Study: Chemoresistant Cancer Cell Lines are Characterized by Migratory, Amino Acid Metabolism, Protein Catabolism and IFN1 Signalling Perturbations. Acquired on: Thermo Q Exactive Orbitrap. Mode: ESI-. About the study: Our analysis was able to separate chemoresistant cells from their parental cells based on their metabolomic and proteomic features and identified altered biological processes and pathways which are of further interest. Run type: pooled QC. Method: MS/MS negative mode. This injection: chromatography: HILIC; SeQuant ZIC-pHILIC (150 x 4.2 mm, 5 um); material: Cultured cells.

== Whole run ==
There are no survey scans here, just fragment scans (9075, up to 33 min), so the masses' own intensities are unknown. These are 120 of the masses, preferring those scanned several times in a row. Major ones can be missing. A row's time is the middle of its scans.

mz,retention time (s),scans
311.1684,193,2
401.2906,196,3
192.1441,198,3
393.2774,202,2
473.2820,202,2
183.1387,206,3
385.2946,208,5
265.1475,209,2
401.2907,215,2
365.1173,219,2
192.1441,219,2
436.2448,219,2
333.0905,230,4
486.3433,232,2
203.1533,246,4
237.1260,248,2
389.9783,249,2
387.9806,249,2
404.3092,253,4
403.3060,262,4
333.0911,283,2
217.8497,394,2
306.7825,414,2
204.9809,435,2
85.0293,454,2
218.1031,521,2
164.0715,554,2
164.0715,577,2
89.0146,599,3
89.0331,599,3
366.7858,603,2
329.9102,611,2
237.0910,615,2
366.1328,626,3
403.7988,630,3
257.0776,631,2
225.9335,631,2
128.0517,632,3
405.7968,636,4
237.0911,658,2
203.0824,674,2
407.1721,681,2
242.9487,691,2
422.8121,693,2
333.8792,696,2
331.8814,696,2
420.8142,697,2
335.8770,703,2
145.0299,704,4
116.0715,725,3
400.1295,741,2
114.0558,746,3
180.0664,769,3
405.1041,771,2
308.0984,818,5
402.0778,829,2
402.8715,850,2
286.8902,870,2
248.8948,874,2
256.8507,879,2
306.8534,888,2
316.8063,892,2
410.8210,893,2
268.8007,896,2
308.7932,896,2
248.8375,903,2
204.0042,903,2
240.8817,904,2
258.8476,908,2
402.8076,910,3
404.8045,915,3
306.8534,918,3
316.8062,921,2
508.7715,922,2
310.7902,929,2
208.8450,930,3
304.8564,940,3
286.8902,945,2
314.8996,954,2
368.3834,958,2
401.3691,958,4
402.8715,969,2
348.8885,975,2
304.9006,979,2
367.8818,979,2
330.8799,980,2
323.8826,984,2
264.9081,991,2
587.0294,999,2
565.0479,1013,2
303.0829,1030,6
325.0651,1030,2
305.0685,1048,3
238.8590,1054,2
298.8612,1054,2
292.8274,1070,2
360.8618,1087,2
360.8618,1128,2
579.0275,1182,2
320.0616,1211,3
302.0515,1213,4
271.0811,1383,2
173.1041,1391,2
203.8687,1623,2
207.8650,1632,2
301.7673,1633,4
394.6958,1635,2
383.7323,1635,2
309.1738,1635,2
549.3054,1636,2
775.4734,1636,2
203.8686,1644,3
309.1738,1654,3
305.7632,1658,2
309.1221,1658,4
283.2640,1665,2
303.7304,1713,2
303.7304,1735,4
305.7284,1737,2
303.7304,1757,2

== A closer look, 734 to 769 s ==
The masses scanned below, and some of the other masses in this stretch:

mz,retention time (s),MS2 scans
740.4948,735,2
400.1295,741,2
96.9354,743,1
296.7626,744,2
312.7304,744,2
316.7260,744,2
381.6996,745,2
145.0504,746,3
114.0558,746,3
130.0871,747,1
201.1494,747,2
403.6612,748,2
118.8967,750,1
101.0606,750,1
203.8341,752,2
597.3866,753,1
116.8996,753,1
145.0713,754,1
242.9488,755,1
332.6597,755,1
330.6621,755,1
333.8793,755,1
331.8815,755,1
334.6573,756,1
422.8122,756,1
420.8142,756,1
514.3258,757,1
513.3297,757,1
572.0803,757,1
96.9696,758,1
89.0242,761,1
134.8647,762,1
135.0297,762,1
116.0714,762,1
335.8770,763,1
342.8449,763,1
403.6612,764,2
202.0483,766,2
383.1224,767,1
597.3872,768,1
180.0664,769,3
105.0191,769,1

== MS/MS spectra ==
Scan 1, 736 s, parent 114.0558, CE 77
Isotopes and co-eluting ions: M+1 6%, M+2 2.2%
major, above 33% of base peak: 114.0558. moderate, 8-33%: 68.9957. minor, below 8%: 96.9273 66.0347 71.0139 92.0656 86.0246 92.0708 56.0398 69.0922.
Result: Tentative composition C5H8NO2-.

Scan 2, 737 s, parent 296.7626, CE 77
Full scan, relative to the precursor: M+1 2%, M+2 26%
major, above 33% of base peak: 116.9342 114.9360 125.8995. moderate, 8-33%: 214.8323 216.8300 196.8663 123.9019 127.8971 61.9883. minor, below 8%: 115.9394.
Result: Likely inorganic or metal-containing ion. (p = 0.80)

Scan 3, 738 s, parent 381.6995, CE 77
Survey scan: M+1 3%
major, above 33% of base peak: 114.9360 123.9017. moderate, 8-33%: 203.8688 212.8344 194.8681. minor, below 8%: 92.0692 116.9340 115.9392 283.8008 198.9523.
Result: Likely inorganic or metal-containing ion. (p = 0.80)

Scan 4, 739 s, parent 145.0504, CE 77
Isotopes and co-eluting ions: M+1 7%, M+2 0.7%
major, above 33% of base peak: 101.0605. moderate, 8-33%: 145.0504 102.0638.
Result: The ion is C6H9O4-. (p = 1.00).
Annotated peaks:
- 145.0504 C6H9O4- (precursor)
- 101.0605 C5H9O2- loss of CO2

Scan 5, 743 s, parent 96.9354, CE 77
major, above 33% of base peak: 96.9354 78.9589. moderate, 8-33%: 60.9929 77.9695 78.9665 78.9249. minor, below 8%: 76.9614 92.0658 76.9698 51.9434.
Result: Likely inorganic or metal-containing ion. (p = 0.80) The spectrum may be mixed.

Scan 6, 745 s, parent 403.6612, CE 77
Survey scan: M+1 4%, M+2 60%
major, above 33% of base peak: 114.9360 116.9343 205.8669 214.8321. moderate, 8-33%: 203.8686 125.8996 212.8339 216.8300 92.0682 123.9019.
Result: Likely inorganic or metal-containing ion. (p = 0.80)

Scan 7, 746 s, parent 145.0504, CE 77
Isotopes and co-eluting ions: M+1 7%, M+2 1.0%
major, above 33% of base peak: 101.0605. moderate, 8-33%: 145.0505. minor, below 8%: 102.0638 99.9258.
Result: The ion is C6H9O4-. (p = 1.00).
Annotated peaks:
- 145.0505 C6H9O4- (precursor)
- 101.0605 C5H9O2- loss of CO2

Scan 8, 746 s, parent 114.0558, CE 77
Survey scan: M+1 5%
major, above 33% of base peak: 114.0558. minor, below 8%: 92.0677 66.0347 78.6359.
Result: Tentative composition C5H8NO2-. This scan alone may not settle the call.

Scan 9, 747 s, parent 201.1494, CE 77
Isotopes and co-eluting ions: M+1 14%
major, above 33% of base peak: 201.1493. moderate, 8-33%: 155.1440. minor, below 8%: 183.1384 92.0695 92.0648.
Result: The ion is C11H21O3-. (p = 1.00).
Annotated peaks:
- 201.1493 C11H21O3- (precursor)
- 183.1384 C11H19O2- loss of H2O
- 155.1440 C10H19O- loss of CH2O2

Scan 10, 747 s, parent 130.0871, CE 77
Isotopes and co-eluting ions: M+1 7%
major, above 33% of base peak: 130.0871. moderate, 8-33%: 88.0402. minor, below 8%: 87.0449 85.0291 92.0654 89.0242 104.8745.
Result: Likely formula C6H13NO2 ([M-H]-, ion C6H12NO2-). (p = 0.89).
Annotated peaks:
- 130.0871 C6H12NO2- (precursor)
- 88.0402 C3H6NO2- loss of C3H6
- 87.0449 C4H7O2- loss of C2H5N
- 85.0291 C4H5O2- loss of C2H7N

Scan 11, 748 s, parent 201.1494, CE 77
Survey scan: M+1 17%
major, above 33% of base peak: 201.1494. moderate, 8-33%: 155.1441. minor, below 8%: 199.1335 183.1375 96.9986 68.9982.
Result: The ion is C11H21O3-. (p = 0.99).
Annotated peaks:
- 201.1494 C11H21O3- (precursor)
- 155.1441 C10H19O- loss of CH2O2
- 68.9982 C3HO2-

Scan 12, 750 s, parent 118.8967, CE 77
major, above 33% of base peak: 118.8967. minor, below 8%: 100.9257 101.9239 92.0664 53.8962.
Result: Likely inorganic or metal-containing ion. (p = 0.80)

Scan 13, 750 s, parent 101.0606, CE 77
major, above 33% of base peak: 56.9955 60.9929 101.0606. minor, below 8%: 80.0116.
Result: Tentative composition C5H9O2-. Some main peaks are unassigned, so the spectrum may be mixed. The spectrum may be mixed.

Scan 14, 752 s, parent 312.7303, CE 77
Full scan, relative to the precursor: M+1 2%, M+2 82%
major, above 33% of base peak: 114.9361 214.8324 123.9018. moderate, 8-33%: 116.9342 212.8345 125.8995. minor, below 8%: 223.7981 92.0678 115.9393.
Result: Likely inorganic or metal-containing ion. (p = 0.80)

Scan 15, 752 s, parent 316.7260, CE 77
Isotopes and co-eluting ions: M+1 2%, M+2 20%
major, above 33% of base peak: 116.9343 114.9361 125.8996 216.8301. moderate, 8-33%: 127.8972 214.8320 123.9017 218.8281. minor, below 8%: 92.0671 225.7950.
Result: Likely inorganic or metal-containing ion. (p = 0.80)

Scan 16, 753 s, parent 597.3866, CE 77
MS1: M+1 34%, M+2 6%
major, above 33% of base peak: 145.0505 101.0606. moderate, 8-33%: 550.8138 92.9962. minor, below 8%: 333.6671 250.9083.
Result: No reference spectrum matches. Tentative formulas, best first: C28H58N2O9P- 0.11.

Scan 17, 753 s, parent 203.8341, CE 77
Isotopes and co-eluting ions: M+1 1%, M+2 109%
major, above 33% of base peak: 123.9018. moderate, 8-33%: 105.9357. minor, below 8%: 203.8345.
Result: Likely inorganic or metal-containing ion. (p = 0.80)

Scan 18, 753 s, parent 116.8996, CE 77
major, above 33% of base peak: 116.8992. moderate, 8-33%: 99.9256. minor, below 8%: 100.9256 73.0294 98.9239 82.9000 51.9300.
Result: Likely inorganic or metal-containing ion. (p = 0.80)

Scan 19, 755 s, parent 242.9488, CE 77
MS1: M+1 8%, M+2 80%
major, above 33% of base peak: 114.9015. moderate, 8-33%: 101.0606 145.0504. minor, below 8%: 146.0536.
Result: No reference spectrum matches. No formula scored well.

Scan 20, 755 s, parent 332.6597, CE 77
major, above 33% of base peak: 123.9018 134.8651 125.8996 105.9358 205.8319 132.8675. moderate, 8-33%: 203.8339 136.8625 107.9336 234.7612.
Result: Likely inorganic or metal-containing ion. (p = 0.80) The spectrum may be mixed.

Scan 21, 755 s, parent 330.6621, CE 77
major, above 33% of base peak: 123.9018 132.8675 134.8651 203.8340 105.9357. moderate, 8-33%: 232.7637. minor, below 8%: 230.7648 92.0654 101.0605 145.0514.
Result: Likely inorganic or metal-containing ion. (p = 0.80)

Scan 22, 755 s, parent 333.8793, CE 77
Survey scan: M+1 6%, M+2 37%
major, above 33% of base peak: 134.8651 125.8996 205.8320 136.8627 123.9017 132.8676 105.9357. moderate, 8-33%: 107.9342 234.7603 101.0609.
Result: Likely inorganic or metal-containing ion. (p = 0.80)

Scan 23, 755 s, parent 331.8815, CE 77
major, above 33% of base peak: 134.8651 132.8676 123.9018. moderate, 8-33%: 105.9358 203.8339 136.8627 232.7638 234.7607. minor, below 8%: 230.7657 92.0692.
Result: Likely inorganic or metal-containing ion. (p = 0.80) The spectrum may be mixed.

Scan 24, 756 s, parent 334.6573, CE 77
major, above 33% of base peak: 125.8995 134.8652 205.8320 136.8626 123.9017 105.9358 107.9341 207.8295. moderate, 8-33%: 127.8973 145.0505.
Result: Likely inorganic or metal-containing ion. (p = 0.80) The spectrum may be mixed.

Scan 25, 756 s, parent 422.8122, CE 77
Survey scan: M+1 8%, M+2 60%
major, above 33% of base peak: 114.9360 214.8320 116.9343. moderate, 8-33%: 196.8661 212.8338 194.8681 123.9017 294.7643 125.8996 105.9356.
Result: Likely inorganic or metal-containing ion. (p = 0.80)

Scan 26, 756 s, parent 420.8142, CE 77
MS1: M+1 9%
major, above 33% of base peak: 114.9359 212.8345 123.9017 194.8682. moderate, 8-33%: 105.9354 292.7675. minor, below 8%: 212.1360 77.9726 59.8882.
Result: Likely inorganic or metal-containing ion. (p = 0.80)

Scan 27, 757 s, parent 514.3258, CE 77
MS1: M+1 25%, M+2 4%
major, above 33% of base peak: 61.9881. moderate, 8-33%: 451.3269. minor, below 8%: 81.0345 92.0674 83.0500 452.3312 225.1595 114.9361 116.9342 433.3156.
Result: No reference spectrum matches. No formula scored well.

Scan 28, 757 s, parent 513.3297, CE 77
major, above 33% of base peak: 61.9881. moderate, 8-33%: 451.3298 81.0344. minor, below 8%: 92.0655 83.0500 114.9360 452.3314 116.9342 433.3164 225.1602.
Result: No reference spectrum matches. No formula scored well.

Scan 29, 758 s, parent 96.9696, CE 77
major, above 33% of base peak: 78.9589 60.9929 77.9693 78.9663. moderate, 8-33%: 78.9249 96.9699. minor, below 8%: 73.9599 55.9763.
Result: Likely formula CH3ClO3 ([M-H]-, ion CH2ClO3-). (p = 0.73).
Annotated peaks:
- 96.9699 CH2ClO3- (precursor)
- 78.9589 CClO2- loss of H2O
- 60.9929 CHO3- loss of HCl
Structure candidates for CH3ClO3 [M-H]-, most likely first:
- chloromethanetriol, OC(O)(O)Cl 0.14
- dihydroxymethyl hypochlorite, OC(O)OCl 0.07
- OOC(O)Cl (in silico) 0.06
- other 0.73

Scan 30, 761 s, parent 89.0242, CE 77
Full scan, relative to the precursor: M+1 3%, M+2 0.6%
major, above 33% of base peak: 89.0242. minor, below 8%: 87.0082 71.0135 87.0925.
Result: Likely formula C3H6O3 ([M-H]-, ion C3H5O3-).

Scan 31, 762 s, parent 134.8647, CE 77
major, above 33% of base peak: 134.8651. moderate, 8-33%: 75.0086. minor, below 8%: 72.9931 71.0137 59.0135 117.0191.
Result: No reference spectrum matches. No formula scored well.

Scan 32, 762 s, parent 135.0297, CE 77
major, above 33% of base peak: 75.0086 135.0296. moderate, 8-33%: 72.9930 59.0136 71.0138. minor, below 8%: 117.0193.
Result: [M-H]- of Threonic acid (C4H8O5); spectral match. O=C(O)C(O)C(O)CO.
Annotated peaks:
- 135.0296 C4H7O5- (precursor)
- 117.0193 C4H5O4- loss of H2O
- 75.0086 C2H3O3- loss of C2H4O2
- 72.9930 C2HO3- loss of C2H6O2
- 71.0138 C3H3O2- loss of CH2O2 + H2O
- 59.0136 C2H3O2- acetate or sugar cross-ring ion

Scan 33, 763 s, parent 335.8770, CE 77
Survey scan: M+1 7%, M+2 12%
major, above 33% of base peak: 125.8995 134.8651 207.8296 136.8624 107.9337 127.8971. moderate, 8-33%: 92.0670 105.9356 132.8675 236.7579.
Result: Likely inorganic or metal-containing ion. (p = 0.80)

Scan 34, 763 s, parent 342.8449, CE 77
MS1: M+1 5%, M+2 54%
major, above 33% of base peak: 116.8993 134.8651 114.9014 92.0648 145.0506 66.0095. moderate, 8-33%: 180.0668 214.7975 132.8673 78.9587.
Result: Likely inorganic or metal-containing ion. (p = 0.80)

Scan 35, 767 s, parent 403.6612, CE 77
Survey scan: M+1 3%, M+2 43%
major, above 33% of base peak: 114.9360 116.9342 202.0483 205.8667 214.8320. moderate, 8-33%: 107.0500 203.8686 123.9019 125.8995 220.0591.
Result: Likely inorganic or metal-containing ion. (p = 0.80)

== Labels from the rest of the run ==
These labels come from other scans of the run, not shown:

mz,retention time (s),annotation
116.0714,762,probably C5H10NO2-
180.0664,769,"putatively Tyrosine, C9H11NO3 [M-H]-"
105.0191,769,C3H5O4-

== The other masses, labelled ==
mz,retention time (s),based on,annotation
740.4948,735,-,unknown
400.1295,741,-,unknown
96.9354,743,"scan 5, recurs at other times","probably an inorganic or metal-containing ion (perhaps background, or a peak's tail)"
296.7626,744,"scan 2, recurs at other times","probably an inorganic or metal-containing ion (perhaps background, or a peak's tail)"
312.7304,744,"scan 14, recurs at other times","probably an inorganic or metal-containing ion (perhaps background, or a peak's tail)"
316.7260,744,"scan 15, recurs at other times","probably an inorganic or metal-containing ion (perhaps background, or a peak's tail)"
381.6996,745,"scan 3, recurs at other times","probably an inorganic or metal-containing ion (perhaps background, or a peak's tail)"
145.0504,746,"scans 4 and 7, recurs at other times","C6H9O4- (perhaps background, or a peak's tail)"
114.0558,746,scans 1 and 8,tentatively C5H8NO2-
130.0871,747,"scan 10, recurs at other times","probably C6H13NO2 [M-H]- (perhaps background, or a peak's tail)"
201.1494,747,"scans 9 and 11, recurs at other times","C11H21O3- (perhaps background, or a peak's tail)"
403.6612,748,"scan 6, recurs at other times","probably an inorganic or metal-containing ion (perhaps background, or a peak's tail)"
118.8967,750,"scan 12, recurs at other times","probably an inorganic or metal-containing ion (perhaps background, or a peak's tail)"
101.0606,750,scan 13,tentatively C5H9O2- (the spectrum may be mixed)
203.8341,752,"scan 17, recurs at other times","probably an inorganic or metal-containing ion (perhaps background, or a peak's tail)"
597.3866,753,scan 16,unknown
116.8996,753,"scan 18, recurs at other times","probably an inorganic or metal-containing ion (perhaps background, or a peak's tail)"
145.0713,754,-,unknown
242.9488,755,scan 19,unknown
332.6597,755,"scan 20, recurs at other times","probably an inorganic or metal-containing ion (perhaps background, or a peak's tail)"
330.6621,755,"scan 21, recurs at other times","probably an inorganic or metal-containing ion (perhaps background, or a peak's tail)"
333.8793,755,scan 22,probably an inorganic or metal-containing ion
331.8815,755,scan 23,probably an inorganic or metal-containing ion
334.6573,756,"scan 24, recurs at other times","probably an inorganic or metal-containing ion (perhaps background, or a peak's tail)"
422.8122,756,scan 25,probably an inorganic or metal-containing ion
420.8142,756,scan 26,probably an inorganic or metal-containing ion
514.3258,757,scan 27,unknown
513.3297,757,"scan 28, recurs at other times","unknown (perhaps background, or a peak's tail)"
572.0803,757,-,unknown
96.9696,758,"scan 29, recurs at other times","probably CH3ClO3 [M-H]- (perhaps background, or a peak's tail)"
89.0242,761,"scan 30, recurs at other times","probably C3H6O3 [M-H]- (perhaps background, or a peak's tail)"
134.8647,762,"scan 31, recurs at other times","unknown (perhaps background, or a peak's tail)"
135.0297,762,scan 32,"putatively Threonic acid, C4H8O5 [M-H]-"
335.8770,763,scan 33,probably an inorganic or metal-containing ion
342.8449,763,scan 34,probably an inorganic or metal-containing ion
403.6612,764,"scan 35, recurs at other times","probably an inorganic or metal-containing ion (perhaps background, or a peak's tail)"
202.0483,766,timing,probably [M+Na-2H]- of the molecule that gives 180.0664 (putatively Tyrosine)
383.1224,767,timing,probably [2M+Na-2H]- of the molecule that gives 180.0664 (putatively Tyrosine)
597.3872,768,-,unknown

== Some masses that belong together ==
- At 769 s, 3 masses probably come from one molecule, putatively Tyrosine (C9H11NO3): 180.0664 [M-H]-, 202.0483 [M+Na-2H]- and 383.1224 [2M+Na-2H]-.